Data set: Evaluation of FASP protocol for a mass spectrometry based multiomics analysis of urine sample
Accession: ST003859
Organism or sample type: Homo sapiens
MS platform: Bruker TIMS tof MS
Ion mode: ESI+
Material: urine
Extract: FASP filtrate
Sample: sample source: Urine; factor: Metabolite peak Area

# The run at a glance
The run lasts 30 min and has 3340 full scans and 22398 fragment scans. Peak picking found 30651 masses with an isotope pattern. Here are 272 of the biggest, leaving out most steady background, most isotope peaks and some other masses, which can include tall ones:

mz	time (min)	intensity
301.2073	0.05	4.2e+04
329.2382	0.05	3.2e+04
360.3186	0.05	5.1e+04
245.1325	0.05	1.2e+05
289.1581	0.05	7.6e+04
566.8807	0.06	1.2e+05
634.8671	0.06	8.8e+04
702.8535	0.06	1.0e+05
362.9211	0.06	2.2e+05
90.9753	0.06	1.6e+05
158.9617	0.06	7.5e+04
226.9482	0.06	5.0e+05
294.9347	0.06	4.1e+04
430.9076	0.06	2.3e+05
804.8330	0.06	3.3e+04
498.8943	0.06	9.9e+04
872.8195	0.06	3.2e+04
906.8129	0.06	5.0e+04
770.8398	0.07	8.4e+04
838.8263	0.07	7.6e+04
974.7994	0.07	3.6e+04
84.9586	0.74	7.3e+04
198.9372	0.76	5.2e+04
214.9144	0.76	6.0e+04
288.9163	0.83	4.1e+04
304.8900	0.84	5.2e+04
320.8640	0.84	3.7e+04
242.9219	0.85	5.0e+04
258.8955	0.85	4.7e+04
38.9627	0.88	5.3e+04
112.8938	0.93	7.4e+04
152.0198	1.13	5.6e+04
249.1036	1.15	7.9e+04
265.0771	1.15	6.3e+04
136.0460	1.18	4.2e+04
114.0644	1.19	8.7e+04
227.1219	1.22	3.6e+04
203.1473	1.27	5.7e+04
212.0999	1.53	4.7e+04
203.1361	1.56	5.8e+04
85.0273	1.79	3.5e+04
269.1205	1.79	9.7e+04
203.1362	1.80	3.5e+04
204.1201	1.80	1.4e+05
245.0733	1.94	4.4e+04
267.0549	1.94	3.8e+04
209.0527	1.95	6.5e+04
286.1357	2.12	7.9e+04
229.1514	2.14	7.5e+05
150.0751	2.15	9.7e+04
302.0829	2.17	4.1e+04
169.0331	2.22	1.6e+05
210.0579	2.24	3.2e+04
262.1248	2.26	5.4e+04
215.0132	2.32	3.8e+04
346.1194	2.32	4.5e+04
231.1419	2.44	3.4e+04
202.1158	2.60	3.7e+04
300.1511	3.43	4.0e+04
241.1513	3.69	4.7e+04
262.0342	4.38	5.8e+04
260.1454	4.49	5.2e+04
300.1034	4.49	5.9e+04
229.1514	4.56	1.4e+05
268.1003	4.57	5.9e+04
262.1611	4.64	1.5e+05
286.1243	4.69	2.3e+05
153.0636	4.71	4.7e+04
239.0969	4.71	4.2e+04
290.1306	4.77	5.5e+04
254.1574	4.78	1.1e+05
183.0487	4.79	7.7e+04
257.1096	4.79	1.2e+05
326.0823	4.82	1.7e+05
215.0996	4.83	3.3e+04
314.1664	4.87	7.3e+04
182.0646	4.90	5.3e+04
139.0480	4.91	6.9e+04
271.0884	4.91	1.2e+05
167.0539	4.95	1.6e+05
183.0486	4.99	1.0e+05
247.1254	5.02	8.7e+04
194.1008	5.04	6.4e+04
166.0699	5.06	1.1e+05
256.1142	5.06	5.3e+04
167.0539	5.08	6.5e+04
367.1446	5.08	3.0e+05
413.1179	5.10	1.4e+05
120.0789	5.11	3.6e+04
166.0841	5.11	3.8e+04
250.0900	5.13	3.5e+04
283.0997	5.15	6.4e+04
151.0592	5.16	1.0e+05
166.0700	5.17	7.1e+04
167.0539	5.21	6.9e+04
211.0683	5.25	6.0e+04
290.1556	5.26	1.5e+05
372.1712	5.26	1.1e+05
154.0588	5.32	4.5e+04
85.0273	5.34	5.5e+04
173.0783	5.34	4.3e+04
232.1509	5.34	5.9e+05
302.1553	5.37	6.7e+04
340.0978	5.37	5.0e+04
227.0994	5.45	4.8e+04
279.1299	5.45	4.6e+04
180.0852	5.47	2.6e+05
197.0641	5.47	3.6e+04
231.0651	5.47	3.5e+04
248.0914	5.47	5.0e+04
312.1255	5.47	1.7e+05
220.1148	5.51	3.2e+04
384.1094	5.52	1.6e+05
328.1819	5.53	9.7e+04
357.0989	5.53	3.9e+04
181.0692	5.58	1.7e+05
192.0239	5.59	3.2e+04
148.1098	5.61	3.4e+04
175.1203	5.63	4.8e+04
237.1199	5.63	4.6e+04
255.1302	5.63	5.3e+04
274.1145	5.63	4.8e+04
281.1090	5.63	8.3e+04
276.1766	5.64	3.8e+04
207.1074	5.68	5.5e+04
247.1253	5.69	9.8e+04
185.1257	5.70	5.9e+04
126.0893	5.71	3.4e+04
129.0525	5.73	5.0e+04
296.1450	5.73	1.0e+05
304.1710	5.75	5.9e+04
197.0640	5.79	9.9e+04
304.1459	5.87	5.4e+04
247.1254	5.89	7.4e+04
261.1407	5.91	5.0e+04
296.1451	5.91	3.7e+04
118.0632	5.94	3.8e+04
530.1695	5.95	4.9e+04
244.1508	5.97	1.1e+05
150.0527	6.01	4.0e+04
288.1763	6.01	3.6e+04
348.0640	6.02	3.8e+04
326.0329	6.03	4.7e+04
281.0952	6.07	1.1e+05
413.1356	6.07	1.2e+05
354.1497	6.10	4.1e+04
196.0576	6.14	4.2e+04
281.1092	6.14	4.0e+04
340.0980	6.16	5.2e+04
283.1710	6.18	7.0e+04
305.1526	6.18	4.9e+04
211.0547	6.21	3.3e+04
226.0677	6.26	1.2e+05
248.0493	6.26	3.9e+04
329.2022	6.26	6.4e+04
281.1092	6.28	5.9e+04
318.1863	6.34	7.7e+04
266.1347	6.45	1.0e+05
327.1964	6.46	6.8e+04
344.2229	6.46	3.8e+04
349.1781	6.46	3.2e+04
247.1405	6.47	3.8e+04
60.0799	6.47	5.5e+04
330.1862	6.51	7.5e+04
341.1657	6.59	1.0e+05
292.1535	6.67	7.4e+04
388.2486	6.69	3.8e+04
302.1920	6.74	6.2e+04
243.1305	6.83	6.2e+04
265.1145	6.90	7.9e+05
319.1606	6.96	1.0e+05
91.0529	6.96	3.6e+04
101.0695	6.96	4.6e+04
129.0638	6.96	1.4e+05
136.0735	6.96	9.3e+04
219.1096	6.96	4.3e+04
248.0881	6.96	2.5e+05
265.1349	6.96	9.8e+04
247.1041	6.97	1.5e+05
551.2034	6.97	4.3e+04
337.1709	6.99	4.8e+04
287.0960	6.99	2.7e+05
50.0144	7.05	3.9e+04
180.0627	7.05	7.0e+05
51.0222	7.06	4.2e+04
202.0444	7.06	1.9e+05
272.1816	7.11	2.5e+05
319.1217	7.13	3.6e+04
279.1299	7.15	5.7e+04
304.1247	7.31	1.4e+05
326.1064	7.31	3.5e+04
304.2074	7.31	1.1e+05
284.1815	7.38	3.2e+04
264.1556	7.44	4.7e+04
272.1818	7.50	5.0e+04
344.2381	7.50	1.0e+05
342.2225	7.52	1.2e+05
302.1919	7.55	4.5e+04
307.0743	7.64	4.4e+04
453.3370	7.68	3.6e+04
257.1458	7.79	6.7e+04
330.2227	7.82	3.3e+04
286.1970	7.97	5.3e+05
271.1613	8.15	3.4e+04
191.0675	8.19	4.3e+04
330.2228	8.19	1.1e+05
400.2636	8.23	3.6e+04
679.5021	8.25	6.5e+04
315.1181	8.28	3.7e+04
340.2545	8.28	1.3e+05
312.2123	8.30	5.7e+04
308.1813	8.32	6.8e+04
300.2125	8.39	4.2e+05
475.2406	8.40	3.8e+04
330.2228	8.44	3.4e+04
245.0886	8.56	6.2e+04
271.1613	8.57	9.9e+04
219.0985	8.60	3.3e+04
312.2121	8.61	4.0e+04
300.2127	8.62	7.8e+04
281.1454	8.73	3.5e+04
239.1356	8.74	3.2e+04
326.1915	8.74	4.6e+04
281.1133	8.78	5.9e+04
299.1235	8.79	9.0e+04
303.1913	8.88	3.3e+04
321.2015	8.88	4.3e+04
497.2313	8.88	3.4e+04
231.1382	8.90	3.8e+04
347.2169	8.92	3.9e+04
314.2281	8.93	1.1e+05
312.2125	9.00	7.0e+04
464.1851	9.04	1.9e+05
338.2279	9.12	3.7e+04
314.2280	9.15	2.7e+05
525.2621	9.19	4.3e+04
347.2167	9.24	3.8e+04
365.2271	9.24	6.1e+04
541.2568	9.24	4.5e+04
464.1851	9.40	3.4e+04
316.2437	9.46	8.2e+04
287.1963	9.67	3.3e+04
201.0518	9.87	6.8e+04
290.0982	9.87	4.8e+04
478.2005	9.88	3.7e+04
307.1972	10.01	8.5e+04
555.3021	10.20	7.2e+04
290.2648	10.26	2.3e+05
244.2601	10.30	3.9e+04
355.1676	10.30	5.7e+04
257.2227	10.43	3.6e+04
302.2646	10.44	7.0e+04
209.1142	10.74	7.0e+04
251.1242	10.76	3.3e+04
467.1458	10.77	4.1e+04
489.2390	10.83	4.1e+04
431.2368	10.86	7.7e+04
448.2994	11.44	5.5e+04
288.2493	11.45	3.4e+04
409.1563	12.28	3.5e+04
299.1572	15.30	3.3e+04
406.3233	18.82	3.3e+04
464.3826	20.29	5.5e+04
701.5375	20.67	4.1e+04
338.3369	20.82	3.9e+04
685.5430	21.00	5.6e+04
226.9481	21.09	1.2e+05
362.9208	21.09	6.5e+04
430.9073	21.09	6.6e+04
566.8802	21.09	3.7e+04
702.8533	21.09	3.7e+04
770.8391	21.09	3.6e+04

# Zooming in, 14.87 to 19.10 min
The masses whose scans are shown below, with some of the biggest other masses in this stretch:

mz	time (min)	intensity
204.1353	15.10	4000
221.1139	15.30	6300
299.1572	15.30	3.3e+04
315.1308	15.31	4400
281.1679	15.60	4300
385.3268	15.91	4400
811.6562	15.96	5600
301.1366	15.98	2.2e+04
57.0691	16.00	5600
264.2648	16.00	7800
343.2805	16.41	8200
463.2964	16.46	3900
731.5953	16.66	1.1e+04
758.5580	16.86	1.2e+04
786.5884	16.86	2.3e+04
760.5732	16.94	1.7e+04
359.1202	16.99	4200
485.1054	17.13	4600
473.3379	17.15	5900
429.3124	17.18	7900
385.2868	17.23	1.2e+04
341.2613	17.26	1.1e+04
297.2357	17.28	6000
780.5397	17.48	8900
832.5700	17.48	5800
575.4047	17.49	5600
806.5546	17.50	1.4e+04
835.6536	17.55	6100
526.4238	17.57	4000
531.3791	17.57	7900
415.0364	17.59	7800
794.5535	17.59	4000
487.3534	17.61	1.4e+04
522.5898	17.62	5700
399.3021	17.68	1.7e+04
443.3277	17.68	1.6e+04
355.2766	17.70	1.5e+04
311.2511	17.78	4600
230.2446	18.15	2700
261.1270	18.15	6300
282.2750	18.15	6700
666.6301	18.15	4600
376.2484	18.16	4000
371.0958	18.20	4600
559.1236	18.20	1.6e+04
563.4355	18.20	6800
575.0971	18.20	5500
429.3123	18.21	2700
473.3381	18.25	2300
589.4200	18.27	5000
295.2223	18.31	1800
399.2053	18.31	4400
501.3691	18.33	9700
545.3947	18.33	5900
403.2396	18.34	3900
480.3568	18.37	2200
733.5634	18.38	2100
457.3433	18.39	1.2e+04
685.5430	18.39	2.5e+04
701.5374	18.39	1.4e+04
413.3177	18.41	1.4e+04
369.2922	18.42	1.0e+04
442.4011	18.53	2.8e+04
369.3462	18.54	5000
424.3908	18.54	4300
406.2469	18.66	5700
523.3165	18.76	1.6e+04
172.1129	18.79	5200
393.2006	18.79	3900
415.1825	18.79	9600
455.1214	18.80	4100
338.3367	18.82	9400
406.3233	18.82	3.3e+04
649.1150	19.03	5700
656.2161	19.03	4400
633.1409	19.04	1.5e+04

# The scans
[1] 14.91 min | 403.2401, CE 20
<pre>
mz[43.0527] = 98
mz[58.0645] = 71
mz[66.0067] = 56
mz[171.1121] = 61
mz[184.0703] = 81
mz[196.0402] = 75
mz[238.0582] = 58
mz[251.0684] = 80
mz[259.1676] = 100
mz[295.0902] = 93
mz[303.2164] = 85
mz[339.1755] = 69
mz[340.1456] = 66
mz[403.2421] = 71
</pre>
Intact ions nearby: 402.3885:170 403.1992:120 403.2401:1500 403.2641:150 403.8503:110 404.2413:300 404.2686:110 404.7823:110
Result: Low-mass fragments fit 58.0645 C3H8N+, 43.0527 C3H7+. No formula scored well. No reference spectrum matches.

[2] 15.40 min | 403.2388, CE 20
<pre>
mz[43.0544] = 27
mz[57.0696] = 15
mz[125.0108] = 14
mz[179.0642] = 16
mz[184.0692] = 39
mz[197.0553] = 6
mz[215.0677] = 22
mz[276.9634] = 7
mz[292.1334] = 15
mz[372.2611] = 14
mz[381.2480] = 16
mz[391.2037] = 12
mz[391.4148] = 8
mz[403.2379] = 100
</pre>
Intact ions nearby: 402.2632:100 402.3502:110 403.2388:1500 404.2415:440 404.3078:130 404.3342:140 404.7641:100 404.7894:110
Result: Low-mass fragments fit 57.0696 C4H9+, 43.0544 C3H7+. No formula scored well. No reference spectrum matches.

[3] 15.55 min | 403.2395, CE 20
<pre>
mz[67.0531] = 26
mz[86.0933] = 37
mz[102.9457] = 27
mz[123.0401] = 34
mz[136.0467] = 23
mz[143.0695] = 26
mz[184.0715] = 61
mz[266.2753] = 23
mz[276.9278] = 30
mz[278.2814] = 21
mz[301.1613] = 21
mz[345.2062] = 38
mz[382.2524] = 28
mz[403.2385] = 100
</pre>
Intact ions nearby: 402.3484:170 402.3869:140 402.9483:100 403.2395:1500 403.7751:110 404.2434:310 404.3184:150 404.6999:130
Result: No formula scored well. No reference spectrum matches.

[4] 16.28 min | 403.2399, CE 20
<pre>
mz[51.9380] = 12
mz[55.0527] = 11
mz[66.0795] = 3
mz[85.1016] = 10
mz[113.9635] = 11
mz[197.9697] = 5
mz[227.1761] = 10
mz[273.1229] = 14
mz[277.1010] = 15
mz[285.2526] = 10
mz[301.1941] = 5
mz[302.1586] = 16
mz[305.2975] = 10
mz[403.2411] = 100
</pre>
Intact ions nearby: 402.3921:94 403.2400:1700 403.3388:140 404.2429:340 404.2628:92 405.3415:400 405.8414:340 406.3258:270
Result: Low-mass fragments fit 85.1016 C6H13+, 55.0527 C4H7+. No formula scored well. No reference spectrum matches.

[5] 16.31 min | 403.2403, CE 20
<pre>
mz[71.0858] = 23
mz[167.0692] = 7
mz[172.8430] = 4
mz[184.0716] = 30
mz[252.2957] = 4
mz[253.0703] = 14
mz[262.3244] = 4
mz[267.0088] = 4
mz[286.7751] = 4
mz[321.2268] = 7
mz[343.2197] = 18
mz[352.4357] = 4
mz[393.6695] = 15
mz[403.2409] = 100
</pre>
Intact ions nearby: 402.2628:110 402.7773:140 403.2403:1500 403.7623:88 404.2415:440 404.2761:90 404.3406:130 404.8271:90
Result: Losses from the precursor: C2H4O2 to 343.2197. Low-mass fragments fit 71.0858 C5H11+. No formula scored well. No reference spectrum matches.

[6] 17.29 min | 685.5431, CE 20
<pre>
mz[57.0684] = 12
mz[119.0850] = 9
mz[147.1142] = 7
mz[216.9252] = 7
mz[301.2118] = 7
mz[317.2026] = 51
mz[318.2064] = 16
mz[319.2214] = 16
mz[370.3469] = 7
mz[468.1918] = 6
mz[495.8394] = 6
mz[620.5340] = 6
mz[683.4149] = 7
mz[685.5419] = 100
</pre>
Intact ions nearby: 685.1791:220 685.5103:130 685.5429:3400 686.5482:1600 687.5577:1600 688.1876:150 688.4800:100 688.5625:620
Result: Tentative composition C45H74NaO3+. This scan alone may not settle the call.

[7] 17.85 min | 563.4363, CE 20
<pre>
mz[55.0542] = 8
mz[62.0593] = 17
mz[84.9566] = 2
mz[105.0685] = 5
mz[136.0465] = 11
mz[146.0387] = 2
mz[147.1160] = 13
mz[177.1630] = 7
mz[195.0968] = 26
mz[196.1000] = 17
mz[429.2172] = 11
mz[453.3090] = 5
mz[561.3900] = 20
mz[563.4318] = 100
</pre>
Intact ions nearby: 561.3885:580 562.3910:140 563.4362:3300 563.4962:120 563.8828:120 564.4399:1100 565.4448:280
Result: Low-mass fragments fit 62.0593 C2H8NO+, 55.0542 C4H7+. No formula scored well. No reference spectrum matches.

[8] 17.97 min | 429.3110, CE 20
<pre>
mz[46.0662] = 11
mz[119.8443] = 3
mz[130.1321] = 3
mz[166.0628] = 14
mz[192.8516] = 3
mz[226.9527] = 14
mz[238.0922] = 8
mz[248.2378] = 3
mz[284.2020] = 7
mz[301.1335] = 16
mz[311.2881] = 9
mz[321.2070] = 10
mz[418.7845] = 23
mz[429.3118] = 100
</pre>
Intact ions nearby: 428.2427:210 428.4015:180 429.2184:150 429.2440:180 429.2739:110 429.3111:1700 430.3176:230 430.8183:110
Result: Low-mass fragments fit 130.1321 C6H16N3+, 46.0662 C2H8N+. No formula scored well. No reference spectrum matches.

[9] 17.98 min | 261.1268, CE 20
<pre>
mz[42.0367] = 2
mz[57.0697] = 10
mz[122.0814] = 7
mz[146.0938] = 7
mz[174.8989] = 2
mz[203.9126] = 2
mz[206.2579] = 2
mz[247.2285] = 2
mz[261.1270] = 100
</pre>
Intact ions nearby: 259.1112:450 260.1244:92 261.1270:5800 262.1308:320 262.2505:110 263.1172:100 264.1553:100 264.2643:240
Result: Low-mass fragments fit 57.0697 C4H9+. No formula scored well. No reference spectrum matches.

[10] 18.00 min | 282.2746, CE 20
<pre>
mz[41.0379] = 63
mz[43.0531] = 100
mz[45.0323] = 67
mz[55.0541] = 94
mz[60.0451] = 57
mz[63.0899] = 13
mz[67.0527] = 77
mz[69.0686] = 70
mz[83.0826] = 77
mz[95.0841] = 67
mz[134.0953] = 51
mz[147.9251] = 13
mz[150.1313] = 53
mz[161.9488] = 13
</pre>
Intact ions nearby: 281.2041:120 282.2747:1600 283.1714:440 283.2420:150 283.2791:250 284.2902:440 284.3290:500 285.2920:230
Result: C18H36NO+; most likely C18H35NO as [M+H]+. No structure assigned. This scan alone may not settle the call. Estimated probability 0.78.
Assigned peaks: 95.0841: C7H11+ | 69.0686: C5H9+ | 67.0527: C5H7+ | 60.0451: C2H6NO+ | 55.0541: C4H7+ | 45.0323: C2H5O+ | 43.0531: C3H7+ | 41.0379: C3H5+

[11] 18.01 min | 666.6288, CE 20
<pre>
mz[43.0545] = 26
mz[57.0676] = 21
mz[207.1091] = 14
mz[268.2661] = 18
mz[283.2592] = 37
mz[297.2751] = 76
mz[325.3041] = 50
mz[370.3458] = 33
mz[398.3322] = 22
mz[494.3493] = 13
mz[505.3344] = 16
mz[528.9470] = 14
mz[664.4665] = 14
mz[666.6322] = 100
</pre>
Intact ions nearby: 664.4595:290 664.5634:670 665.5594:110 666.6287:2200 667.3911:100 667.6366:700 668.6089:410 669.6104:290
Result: Tentative composition C42H84NO4+. This scan alone may not settle the call. Estimated probability 0.80.
Assigned peaks: 666.6322: precursor | 297.2751: C19H37O2+ | 283.2592: C18H35O2+ | 43.0545: C3H7+

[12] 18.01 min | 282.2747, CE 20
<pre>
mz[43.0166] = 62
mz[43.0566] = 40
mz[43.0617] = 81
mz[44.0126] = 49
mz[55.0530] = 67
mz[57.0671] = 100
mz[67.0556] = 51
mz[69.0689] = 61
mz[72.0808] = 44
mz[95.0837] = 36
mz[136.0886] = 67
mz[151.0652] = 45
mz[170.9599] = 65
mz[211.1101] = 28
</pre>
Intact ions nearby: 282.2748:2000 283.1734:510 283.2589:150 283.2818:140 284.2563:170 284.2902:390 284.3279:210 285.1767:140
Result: Ion formula C18H36NO+; adduct and structure open. This scan alone may not settle the call.

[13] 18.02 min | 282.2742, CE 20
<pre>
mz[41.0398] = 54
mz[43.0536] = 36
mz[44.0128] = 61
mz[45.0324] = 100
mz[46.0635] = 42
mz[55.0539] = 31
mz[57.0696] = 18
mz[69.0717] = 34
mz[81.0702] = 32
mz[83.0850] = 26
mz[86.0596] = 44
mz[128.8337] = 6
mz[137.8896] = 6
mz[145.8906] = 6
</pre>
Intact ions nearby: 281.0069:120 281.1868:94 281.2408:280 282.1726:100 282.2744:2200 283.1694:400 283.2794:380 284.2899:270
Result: C18H36NO+; most likely C18H35NO as [M+H]+. No structure assigned. This scan alone may not settle the call. Estimated probability 0.78.
Assigned peaks: 86.0596: C4H8NO+ | 83.0850: C6H11+ | 81.0702: C6H9+ | 57.0696: C4H9+ | 55.0539: C4H7+ | 46.0635: C2H8N+ | 45.0324: C2H5O+ | 44.0128: CH2NO+ | 43.0536: C3H7+ | 41.0398: C3H5+

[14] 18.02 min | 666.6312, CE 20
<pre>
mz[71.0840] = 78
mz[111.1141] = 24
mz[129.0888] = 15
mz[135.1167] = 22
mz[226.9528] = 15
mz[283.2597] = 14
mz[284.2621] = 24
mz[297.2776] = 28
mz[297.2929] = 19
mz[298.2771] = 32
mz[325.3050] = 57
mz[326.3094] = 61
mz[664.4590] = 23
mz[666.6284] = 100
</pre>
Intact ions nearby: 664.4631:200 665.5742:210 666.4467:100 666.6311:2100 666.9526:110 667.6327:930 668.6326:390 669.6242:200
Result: Tentative composition C42H84NO4+. This scan alone may not settle the call. Estimated probability 0.80.
Assigned peaks: 666.6284: precursor | 325.3050: C21H41O2+ | 297.2776: C19H37O2+ | 283.2597: C18H35O2+ | 135.1167: C10H15+ | 129.0888: C7H13O2+ | 71.0840: C5H11+

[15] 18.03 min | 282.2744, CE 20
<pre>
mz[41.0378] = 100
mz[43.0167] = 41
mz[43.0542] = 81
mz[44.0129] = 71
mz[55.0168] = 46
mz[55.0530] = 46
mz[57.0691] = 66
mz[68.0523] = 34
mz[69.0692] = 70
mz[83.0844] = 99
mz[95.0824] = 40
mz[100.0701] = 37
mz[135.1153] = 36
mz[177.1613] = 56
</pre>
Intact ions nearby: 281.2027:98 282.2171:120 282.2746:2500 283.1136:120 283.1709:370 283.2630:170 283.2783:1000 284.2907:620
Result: C18H36NO+; most likely C18H35NO as [M+H]+. No structure assigned. This scan alone may not settle the call. Estimated probability 0.92.
Assigned peaks: 135.1153: C10H15+ | 83.0844: C6H11+ | 69.0692: C5H9+ | 57.0691: C4H9+ | 55.0530: C4H7+ | 55.0168: C3H3O+ | 44.0129: CH2NO+ | 43.0542: C3H7+ | 43.0167: C2H3O+ | 41.0378: C3H5+

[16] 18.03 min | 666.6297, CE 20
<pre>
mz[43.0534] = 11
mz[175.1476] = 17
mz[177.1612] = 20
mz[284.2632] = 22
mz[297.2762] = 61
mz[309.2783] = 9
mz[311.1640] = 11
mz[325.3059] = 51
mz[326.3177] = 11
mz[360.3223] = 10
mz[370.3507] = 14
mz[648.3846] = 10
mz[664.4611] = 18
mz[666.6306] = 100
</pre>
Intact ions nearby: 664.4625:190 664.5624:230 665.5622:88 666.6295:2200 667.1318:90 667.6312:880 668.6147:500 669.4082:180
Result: Tentative composition C42H84NO4+. This scan alone may not settle the call. Estimated probability 0.80.
Assigned peaks: 666.6306: precursor | 360.3223: C24H42NO+ | 325.3059: C21H41O2+ | 309.2783: C20H37O2+ | 297.2762: C19H37O2+ | 177.1612: C13H21+ | 175.1476: C13H19+ | 43.0534: C3H7+

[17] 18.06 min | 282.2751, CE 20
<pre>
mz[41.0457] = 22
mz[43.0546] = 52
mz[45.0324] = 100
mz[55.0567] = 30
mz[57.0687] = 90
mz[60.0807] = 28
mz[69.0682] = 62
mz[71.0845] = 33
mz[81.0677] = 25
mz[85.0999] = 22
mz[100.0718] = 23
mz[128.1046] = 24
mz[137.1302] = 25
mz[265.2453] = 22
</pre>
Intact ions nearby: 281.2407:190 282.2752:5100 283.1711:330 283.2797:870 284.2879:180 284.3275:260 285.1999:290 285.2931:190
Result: Tentative composition C18H36NO+. Estimated probability 0.58.
Assigned peaks: 137.1302: C10H17+ | 128.1046: C7H14NO+ | 85.0999: C6H13+ | 81.0677: C6H9+ | 71.0845: C5H11+ | 69.0682: C5H9+ | 60.0807: C3H10N+ | 57.0687: C4H9+ | 45.0324: C2H5O+ | 43.0546: C3H7+

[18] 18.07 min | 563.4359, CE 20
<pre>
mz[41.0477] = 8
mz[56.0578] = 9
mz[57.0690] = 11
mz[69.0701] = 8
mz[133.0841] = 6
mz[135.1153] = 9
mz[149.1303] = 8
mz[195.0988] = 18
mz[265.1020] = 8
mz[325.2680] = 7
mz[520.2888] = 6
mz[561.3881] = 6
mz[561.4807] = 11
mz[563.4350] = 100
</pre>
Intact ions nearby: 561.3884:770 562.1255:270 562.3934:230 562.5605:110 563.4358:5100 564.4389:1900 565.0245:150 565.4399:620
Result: Low-mass fragments fit 69.0701 C5H9+, 57.0690 C4H9+. No formula scored well. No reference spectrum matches.

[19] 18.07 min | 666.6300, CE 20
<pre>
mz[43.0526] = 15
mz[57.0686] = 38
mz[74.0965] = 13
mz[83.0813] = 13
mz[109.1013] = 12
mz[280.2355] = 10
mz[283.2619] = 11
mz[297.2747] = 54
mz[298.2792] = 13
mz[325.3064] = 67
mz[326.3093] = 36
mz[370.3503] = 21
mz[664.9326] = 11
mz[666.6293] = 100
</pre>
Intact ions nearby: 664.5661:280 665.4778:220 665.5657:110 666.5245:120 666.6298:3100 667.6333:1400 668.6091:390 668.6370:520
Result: Tentative composition C42H84NO4+. This scan alone may not settle the call. Estimated probability 0.80.
Assigned peaks: 666.6293: precursor | 325.3064: C21H41O2+ | 297.2747: C19H37O2+ | 283.2619: C18H35O2+ | 109.1013: C8H13+ | 57.0686: C4H9+ | 43.0526: C3H7+

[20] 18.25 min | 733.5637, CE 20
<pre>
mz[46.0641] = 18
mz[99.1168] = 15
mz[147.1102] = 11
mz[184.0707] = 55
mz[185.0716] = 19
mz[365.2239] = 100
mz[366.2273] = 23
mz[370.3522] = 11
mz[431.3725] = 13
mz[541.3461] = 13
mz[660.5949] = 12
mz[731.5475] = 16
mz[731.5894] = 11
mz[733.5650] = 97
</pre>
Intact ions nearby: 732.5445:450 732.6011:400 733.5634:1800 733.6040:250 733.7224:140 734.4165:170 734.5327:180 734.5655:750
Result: Low-mass fragments fit 147.1102 C6H15N2O2+, 99.1168 C7H15+, 46.0641 C2H8N+. No formula scored well. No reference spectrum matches.

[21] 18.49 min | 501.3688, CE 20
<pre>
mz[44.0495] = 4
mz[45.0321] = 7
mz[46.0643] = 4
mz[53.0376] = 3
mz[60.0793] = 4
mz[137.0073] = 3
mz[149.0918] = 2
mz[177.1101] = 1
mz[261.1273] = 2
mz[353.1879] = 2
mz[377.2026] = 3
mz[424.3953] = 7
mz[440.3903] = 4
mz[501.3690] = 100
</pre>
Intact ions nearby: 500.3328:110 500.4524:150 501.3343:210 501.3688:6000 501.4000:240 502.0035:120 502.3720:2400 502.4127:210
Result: Tentative composition C26H54NaO7+. This ion alone may not settle the call.

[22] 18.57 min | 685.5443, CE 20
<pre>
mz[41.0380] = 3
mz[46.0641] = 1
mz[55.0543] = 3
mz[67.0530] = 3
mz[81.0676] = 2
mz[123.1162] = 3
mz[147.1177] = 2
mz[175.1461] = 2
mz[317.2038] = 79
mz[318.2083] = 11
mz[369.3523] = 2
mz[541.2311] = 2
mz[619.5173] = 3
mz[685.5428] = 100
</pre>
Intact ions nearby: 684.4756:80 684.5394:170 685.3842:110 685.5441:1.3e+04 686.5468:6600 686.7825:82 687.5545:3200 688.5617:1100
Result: C45H74NaO3+; most likely C45H74O3 as [M+Na]+. No structure assigned. Estimated probability 0.80. Likely class: Steroids and steroid derivatives.
Assigned peaks: 685.5428: precursor | 317.2038: C18H30NaO3+

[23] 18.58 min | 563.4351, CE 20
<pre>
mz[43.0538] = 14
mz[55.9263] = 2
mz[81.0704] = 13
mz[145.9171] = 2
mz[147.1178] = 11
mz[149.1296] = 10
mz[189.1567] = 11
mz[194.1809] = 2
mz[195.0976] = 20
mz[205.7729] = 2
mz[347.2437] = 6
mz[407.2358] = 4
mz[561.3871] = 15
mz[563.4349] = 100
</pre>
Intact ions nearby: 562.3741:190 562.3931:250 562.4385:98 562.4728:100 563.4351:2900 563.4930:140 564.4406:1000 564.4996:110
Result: Low-mass fragments fit 81.0704 C6H9+, 43.0538 C3H7+. No formula scored well. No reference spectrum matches.

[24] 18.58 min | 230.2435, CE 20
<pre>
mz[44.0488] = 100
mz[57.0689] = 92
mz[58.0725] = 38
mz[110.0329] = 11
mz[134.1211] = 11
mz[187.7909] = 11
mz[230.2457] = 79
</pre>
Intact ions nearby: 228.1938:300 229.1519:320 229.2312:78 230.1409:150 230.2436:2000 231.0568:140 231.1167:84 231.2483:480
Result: Ion formula C14H32NO+; adduct and structure open. This scan alone may not settle the call. Estimated probability 0.97.
Assigned peaks: 230.2457: precursor | 57.0689: C4H9+ | 44.0488: C2H6N+

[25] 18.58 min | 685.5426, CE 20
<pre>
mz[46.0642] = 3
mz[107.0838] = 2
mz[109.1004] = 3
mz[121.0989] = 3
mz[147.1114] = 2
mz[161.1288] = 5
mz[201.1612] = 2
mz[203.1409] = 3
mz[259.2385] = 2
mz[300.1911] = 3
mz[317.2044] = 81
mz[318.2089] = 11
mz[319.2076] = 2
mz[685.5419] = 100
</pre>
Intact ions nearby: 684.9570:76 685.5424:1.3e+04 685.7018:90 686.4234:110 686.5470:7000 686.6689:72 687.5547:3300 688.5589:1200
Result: C45H74NaO3+; most likely C45H74O3 as [M+Na]+. No structure assigned. Estimated probability 0.78.
Assigned peaks: 685.5419: precursor | 317.2044: C18H30NaO3+ | 109.1004: C8H13+

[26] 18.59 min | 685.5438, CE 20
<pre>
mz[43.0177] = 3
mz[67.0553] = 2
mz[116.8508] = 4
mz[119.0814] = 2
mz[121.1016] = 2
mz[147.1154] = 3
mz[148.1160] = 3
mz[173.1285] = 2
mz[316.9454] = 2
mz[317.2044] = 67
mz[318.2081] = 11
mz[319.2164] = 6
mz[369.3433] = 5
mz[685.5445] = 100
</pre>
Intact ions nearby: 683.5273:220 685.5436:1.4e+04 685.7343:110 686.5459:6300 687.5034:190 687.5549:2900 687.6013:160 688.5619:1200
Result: C45H74NaO3+; most likely C45H74O3 as [M+Na]+. No structure assigned. Estimated probability 0.78.
Assigned peaks: 685.5445: precursor | 317.2044: C18H30NaO3+ | 43.0177: C2H3O+

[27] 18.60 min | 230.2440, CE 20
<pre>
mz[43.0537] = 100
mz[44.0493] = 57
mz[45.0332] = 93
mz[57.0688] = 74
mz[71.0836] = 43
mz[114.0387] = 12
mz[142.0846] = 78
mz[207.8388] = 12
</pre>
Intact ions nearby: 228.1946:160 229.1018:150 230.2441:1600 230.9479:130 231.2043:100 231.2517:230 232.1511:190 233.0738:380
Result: Ion formula C14H32NO+; adduct and structure open. Estimated probability 1.00. Likely class: Organonitrogen compounds.
Assigned peaks: 71.0836: C5H11+ | 57.0688: C4H9+ | 45.0332: C2H5O+ | 44.0493: C2H6N+ | 43.0537: C3H7+

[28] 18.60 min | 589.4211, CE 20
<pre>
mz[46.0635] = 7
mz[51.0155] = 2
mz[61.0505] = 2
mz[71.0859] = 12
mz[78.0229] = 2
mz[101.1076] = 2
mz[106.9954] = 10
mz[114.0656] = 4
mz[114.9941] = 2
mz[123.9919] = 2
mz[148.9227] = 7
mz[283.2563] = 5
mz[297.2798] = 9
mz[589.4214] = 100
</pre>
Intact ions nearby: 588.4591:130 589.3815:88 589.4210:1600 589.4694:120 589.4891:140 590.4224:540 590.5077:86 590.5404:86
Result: Low-mass fragments fit 101.1076 C5H13N2+, 71.0859 C5H11+, 46.0635 C2H8N+. No formula scored well. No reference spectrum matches.

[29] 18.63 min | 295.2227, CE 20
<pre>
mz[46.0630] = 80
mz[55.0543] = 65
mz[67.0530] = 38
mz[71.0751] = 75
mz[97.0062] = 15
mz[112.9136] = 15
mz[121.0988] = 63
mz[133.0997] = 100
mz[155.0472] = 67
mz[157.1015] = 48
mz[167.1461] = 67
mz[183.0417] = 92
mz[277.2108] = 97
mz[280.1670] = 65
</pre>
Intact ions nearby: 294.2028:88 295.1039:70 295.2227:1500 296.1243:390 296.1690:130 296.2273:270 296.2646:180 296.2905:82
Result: Tentative composition C18H31O3+. This spectrum alone may not be enough to confirm it. Some main peaks are unassigned, so the spectrum may be mixed.

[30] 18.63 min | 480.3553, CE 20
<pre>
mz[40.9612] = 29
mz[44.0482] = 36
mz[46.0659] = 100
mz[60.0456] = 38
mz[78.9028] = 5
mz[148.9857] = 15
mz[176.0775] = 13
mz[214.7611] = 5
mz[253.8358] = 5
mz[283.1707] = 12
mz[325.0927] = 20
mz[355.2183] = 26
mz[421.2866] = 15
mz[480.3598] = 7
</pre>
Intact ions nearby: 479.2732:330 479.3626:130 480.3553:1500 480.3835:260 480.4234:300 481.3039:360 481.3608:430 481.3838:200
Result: Losses from the precursor: C3H9N to 421.2866. Low-mass fragments fit 60.0456 C2H6NO+, 46.0659 C2H8N+, 44.0482 C2H6N+. No formula scored well. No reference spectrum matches.

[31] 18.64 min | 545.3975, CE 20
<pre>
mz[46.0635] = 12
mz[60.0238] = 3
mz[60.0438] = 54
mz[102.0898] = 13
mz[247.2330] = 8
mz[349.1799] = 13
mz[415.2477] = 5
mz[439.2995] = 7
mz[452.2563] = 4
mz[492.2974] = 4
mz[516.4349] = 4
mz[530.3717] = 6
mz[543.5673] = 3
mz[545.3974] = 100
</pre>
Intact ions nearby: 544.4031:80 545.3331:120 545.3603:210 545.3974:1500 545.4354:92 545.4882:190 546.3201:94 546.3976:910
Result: Tentative composition C28H58NaO8+. This ion alone may not settle the call.

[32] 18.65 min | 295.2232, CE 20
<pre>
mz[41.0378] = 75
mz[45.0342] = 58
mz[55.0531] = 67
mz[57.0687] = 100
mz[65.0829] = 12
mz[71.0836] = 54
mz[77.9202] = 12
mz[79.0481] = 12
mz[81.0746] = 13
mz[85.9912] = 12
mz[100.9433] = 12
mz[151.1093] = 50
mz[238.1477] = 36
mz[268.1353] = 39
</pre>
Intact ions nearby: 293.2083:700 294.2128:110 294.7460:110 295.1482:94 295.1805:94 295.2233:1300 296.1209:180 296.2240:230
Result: Formula candidates: C18H31O3+ 0.57. If C18H31O3+: fragment formulas: 151.1093 C10H15O+, 71.0836 C5H11+, 57.0687 C4H9+, 55.0531 C4H7+, 45.0342 C2H5O+, 41.0378 C3H5+. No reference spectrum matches.

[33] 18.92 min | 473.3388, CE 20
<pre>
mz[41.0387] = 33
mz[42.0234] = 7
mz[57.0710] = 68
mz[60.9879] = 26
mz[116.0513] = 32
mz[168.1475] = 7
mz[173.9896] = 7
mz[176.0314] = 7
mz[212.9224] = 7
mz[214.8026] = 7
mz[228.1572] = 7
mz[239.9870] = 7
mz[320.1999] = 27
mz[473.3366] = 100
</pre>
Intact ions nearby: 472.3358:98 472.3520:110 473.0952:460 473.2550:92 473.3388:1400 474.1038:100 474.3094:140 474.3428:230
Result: Low-mass fragments fit 57.0710 C4H9+, 41.0387 C3H5+. No formula scored well. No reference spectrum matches.

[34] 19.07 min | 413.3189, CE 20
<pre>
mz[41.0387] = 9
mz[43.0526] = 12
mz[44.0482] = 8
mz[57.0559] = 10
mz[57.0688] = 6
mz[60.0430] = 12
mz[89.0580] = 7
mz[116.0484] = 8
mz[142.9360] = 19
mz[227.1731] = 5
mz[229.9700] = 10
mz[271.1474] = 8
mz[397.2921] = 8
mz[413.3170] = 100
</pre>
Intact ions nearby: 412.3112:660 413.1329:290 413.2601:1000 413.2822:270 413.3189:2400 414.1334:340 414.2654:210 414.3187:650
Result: Low-mass fragments fit 89.0580 C4H9O2+, 60.0430 C2H6NO+, 57.0688 C4H9+, 44.0482 C2H6N+, 43.0526 C3H7+, 41.0387 C3H5+. Possible markers: 89.0580 (polyethylene glycol unit). No formula scored well. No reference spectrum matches.

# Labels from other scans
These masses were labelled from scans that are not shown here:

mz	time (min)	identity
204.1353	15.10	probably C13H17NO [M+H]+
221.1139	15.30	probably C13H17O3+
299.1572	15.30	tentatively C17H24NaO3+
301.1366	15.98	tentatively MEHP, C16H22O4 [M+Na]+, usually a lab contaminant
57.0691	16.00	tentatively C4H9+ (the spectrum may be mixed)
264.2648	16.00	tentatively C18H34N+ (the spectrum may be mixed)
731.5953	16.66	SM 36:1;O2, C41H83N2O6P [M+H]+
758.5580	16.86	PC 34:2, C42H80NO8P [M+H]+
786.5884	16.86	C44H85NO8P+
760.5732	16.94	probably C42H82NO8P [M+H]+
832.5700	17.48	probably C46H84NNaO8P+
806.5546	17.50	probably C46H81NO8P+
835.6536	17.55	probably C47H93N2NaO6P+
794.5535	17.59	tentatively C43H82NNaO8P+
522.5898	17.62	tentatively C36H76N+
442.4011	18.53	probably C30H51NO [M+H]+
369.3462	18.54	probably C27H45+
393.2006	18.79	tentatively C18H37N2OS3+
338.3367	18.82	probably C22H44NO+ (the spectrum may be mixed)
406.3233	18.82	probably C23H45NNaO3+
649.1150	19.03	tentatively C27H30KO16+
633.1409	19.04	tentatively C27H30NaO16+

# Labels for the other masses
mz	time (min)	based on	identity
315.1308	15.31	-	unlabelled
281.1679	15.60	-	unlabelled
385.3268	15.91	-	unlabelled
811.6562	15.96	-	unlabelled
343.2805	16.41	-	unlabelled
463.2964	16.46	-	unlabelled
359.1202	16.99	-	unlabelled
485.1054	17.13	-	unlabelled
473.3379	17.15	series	likely a PEG-type polymer or detergent, one of a series with steps of C2H4O
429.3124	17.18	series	likely a PEG-type polymer or detergent, one of a series with steps of C2H4O
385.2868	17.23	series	likely a PEG-type polymer or detergent, one of a series with steps of C2H4O
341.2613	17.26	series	likely a PEG-type polymer or detergent, one of a series with steps of C2H4O
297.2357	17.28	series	likely a PEG-type polymer or detergent, one of a series with steps of C2H4O
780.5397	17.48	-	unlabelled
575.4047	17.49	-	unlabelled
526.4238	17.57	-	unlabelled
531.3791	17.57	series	likely a PEG-type polymer or detergent, one of a series with steps of C2H4O
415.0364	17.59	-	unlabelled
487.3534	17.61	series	likely a PEG-type polymer or detergent, one of a series with steps of C2H4O
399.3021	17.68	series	likely a PEG-type polymer or detergent, one of a series with steps of C2H4O
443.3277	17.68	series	likely a PEG-type polymer or detergent, one of a series with steps of C2H4O
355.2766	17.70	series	likely a PEG-type polymer or detergent, one of a series with steps of C2H4O
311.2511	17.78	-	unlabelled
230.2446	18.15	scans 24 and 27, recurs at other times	probably C14H32NO+ (perhaps background, or a peak's tail)
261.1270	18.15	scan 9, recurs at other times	unlabelled (perhaps background, or a peak's tail)
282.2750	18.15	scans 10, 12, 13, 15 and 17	probably C18H35NO [M+H]+
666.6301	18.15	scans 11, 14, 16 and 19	tentatively C42H84NO4+
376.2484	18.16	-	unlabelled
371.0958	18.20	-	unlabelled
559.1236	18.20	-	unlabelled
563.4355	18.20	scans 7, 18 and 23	unlabelled
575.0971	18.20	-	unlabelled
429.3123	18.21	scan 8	unlabelled
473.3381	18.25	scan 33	unlabelled
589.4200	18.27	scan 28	unlabelled
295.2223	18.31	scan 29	tentatively C18H31O3+ (the spectrum may be mixed)
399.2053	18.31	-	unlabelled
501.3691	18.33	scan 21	tentatively C26H54NaO7+, in a PEG-type series, so probably a contaminant
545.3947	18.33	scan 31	tentatively C28H58NaO8+, in a PEG-type series, so probably a contaminant
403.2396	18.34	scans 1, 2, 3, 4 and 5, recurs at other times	unlabelled (perhaps background, or a peak's tail)
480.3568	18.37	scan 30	unlabelled
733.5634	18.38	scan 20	unlabelled
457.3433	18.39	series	likely a PEG-type polymer or detergent, one of a series with steps of C2H4O
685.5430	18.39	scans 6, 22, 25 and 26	probably C45H74O3 [M+Na]+
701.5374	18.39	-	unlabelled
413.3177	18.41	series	likely a PEG-type polymer or detergent, one of a series with steps of C2H4O
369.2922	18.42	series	likely a PEG-type polymer or detergent, one of a series with steps of C2H4O
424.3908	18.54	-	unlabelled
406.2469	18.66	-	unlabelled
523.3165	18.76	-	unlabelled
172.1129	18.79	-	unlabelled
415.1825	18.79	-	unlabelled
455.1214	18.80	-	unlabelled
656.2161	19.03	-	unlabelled